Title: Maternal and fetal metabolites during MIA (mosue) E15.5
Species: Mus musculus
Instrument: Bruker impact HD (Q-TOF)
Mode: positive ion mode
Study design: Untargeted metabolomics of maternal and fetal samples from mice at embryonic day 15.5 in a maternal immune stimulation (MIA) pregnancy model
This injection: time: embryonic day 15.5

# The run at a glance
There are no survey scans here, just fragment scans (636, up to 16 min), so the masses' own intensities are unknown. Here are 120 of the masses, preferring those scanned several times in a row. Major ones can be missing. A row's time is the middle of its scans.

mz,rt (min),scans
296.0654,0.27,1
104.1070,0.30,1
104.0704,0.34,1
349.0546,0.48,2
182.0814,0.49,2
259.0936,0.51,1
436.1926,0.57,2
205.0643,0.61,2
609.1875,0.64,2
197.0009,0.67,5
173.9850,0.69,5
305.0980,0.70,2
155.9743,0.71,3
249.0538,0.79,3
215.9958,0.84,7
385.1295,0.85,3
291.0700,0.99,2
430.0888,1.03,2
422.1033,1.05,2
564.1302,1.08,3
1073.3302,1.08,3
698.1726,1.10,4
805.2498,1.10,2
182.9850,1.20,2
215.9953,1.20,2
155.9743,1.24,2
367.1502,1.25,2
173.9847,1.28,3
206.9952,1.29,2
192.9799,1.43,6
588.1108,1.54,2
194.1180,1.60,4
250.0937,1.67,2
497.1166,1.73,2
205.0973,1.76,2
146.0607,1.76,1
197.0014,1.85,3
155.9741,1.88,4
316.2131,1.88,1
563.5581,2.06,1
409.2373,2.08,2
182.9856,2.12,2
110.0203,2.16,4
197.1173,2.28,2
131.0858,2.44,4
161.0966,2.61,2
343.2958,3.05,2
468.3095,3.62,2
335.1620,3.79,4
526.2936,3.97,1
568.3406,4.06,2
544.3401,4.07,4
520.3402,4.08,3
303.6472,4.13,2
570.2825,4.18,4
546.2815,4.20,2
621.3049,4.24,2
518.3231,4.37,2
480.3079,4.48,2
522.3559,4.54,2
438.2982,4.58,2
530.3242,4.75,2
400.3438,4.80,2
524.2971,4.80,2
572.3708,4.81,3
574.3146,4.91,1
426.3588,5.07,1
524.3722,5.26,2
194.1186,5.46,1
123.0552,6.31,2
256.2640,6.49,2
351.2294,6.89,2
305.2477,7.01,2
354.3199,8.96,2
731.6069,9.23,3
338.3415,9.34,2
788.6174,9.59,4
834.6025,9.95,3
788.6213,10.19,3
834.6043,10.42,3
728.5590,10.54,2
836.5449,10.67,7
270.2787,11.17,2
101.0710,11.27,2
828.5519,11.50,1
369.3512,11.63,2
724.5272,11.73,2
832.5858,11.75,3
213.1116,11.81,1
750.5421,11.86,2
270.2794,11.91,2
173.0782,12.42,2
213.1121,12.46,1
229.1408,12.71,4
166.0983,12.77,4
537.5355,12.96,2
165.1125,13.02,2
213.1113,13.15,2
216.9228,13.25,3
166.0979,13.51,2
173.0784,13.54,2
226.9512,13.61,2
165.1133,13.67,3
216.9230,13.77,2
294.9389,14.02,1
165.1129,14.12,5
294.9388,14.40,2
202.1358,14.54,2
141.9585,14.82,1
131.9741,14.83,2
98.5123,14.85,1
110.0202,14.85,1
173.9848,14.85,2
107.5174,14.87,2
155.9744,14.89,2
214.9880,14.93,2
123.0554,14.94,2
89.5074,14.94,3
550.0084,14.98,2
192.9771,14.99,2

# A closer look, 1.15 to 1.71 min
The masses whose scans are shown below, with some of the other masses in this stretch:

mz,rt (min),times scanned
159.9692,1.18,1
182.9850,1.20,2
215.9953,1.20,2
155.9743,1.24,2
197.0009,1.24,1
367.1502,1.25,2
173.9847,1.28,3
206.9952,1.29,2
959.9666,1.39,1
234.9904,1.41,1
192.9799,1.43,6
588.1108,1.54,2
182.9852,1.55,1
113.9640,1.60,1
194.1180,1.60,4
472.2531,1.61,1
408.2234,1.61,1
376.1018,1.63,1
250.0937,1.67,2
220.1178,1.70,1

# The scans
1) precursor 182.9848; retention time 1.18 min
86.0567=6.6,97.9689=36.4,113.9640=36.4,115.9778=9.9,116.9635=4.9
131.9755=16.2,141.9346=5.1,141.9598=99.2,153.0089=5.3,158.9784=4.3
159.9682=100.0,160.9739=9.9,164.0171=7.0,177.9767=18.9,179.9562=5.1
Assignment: Reads as inorganic or metal-containing ion. Estimated probability 0.80.

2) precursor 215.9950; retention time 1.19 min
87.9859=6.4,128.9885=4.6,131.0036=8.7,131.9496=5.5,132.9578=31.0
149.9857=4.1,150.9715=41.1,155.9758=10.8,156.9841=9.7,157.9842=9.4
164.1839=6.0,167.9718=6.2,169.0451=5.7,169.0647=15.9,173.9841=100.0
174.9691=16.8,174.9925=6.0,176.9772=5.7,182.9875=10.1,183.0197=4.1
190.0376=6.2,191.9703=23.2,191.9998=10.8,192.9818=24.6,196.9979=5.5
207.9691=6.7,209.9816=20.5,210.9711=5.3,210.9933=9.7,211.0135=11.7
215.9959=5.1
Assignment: Reads as inorganic or metal-containing ion. Estimated probability 0.80.

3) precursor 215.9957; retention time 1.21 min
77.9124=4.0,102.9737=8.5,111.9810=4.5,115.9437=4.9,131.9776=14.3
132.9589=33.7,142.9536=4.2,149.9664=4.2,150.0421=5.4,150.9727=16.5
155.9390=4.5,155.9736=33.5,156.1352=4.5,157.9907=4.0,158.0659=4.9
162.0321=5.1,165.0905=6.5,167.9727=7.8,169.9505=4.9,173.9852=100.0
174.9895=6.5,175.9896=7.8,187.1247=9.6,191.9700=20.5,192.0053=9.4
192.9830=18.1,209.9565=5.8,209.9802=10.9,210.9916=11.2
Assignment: Reads as inorganic or metal-containing ion. Estimated probability 0.80.

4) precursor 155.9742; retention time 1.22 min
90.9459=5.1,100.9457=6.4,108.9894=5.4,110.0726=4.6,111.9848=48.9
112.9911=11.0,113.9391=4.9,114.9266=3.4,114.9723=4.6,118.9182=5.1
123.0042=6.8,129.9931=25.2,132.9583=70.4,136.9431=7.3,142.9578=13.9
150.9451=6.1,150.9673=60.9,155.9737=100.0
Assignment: Reads as inorganic or metal-containing ion. Estimated probability 0.80.

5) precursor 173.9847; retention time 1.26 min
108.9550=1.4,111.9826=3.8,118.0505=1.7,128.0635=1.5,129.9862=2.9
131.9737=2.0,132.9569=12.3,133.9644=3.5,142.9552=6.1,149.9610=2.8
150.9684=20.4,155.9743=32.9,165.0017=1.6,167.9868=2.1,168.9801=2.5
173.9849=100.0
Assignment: Reads as inorganic or metal-containing ion. Estimated probability 0.80.

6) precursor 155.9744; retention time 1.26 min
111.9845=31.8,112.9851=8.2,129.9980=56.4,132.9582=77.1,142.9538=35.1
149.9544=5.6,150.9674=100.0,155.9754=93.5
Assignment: Reads as inorganic or metal-containing ion. Estimated probability 0.80.

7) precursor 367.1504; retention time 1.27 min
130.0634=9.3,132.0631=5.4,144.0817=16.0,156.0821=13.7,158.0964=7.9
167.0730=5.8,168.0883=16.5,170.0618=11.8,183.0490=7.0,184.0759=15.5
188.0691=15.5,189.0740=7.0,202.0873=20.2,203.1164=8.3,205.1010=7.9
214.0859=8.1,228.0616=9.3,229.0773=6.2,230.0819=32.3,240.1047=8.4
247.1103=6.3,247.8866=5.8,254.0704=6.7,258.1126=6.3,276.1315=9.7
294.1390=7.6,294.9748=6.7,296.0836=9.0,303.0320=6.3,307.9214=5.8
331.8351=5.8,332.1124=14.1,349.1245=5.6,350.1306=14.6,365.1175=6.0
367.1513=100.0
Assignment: Neutral losses: H2O + NH3 to 332.1124. Low-mass fragments fit 158.0964 C11H12N+, 144.0817 C10H10N+.

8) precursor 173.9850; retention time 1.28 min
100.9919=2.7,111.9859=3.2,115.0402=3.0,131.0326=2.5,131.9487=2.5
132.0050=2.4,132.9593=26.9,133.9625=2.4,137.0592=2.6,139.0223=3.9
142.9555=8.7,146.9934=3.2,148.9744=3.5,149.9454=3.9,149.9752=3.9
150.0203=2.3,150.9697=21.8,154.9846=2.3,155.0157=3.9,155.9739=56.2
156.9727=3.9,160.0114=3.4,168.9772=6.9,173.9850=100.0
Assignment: Reads as inorganic or metal-containing ion. Estimated probability 0.80.

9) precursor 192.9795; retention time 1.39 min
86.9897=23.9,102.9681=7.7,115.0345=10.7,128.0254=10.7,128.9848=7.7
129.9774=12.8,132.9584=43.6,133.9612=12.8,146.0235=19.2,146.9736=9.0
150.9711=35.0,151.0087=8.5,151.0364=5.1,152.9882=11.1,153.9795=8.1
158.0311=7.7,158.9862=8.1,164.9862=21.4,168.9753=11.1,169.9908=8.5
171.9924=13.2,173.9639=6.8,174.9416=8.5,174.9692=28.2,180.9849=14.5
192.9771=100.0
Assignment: Neutral losses: H2O to 174.9692, CH2O2 to 146.9736, C2H4O2 to 132.9584.

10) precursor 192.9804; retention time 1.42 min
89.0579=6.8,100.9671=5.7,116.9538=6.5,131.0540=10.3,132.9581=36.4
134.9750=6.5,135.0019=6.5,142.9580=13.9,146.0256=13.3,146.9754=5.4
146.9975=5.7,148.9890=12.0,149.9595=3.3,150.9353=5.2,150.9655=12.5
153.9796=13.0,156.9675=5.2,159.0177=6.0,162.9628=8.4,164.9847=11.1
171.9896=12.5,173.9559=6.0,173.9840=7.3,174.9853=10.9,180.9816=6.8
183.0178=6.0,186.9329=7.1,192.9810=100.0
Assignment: Tentative composition C5H5O6S+. This scan alone may not settle the call.

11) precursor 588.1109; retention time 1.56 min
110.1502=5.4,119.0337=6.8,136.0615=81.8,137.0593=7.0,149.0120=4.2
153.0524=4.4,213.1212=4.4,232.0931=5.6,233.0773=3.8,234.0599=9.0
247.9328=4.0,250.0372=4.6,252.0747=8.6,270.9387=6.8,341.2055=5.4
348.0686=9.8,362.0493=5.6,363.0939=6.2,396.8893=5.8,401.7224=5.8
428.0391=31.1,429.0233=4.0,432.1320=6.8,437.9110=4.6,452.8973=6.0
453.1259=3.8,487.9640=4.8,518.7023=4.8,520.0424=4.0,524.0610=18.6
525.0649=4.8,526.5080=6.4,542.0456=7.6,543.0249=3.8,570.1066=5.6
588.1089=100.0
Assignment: Tentative composition C17H28N5O14P2+. Estimated probability 0.59. Class: Purine nucleotides.
Peaks: m/z 588.1089 C17H28N5O14P2+ (precursor); m/z 524.0610 C15H20N5O12P2+; m/z 119.0337 C4H7O4+
Candidates for C17H27N5O14P2 [M+H]+, with the chance of each: Nc1ncnc2c1ncn2C1OC(COP(=O)(O)OP(=O)(O)OC2CC(CO)C(O)C(O)C2O)C(O)C1O: 0.21; CCOC1OC(COP(=O)(O)OP(=O)(O)OCC2OC(n3cnc4c(N)ncnc43)C(O)C2O)C(O)C1O: 0.18; Nc1ncnc2c1ncn2C1OC(COP(=O)(O)CP(=O)(O)OC2OC(CO)C(O)C(O)C2O)C(O)C1O: 0.16; other: 0.45

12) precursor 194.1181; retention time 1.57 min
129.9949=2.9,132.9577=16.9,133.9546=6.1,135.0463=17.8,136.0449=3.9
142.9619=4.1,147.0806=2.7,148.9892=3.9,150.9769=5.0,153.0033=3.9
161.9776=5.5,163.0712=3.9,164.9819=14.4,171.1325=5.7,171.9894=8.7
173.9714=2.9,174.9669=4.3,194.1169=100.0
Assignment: Tentative composition C11H16NO2+. This scan alone may not settle the call.

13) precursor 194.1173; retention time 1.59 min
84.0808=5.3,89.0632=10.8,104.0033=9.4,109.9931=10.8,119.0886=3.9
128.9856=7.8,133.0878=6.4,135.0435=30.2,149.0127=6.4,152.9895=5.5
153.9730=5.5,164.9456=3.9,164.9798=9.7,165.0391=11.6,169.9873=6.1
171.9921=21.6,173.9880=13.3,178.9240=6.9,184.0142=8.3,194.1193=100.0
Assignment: Neutral losses: C3H9N to 135.0435. Low-mass fragments fit 84.0808 C5H10N+. Often a marker: 84.0808 (lysine or pipecolate immonium); isomers are possible.

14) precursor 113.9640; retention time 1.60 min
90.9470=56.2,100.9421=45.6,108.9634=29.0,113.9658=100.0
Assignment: Likely iron adduct ion: FeC2H4NO+. Estimated probability 0.96.

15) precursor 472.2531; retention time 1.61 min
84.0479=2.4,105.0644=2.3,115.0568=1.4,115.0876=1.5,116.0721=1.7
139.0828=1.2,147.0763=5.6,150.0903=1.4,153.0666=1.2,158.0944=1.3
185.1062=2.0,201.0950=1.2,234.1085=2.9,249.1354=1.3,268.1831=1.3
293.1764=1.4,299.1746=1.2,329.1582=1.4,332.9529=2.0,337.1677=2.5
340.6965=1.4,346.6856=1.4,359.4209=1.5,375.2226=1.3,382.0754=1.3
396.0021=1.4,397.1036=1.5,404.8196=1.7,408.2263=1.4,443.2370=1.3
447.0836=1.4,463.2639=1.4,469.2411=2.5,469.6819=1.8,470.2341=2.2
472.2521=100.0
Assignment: Low-mass fragments fit 147.0763 C5H11N2O3+, 115.0876 C5H11N2O+.

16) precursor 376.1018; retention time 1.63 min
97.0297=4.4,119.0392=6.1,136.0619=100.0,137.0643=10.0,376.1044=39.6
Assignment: Ion C12H19N5O7P+, likely [M+H]+ of C12H18N5O7P; structure open. Estimated probability 0.94. Class: Purine nucleotides.
Peaks: m/z 376.1044 C12H19N5O7P+ (precursor); m/z 136.0619 C5H6N5+
Candidates for C12H18N5O7P [M+H]+, with the chance of each: CCOP(=O)(O)OCC1OC(n2cnc3c(N)ncnc32)C(O)C1O: 0.26; other: 0.74

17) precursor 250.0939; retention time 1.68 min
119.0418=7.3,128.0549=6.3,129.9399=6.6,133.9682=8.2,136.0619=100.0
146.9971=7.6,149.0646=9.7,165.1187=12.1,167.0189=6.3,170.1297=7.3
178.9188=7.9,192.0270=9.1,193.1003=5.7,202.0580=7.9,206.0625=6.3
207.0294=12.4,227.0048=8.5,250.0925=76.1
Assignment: Tentative composition C10H12N5O3+. This scan alone may not settle the call. Estimated probability 0.90.
Peaks: m/z 250.0925 C10H12N5O3+ (precursor); m/z 136.0619 C5H6N5+

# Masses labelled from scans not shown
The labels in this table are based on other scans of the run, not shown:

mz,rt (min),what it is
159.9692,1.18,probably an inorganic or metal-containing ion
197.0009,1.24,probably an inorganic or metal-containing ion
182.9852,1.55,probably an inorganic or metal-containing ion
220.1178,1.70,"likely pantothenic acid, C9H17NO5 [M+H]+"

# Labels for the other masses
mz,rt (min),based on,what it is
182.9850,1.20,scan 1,probably an inorganic or metal-containing ion
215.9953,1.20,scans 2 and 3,probably an inorganic or metal-containing ion
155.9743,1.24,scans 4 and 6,probably an inorganic or metal-containing ion
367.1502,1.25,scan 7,no label
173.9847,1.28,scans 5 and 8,probably an inorganic or metal-containing ion
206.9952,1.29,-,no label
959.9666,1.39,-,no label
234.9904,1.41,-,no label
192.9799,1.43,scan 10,tentatively C5H5O6S+
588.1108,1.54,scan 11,tentatively C17H28N5O14P2+
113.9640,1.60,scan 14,probably an iron adduct ion
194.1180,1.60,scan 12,tentatively C11H16NO2+
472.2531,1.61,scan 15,no label
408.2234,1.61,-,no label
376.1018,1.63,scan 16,probably C12H18N5O7P [M+H]+
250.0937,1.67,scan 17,tentatively C10H12N5O3+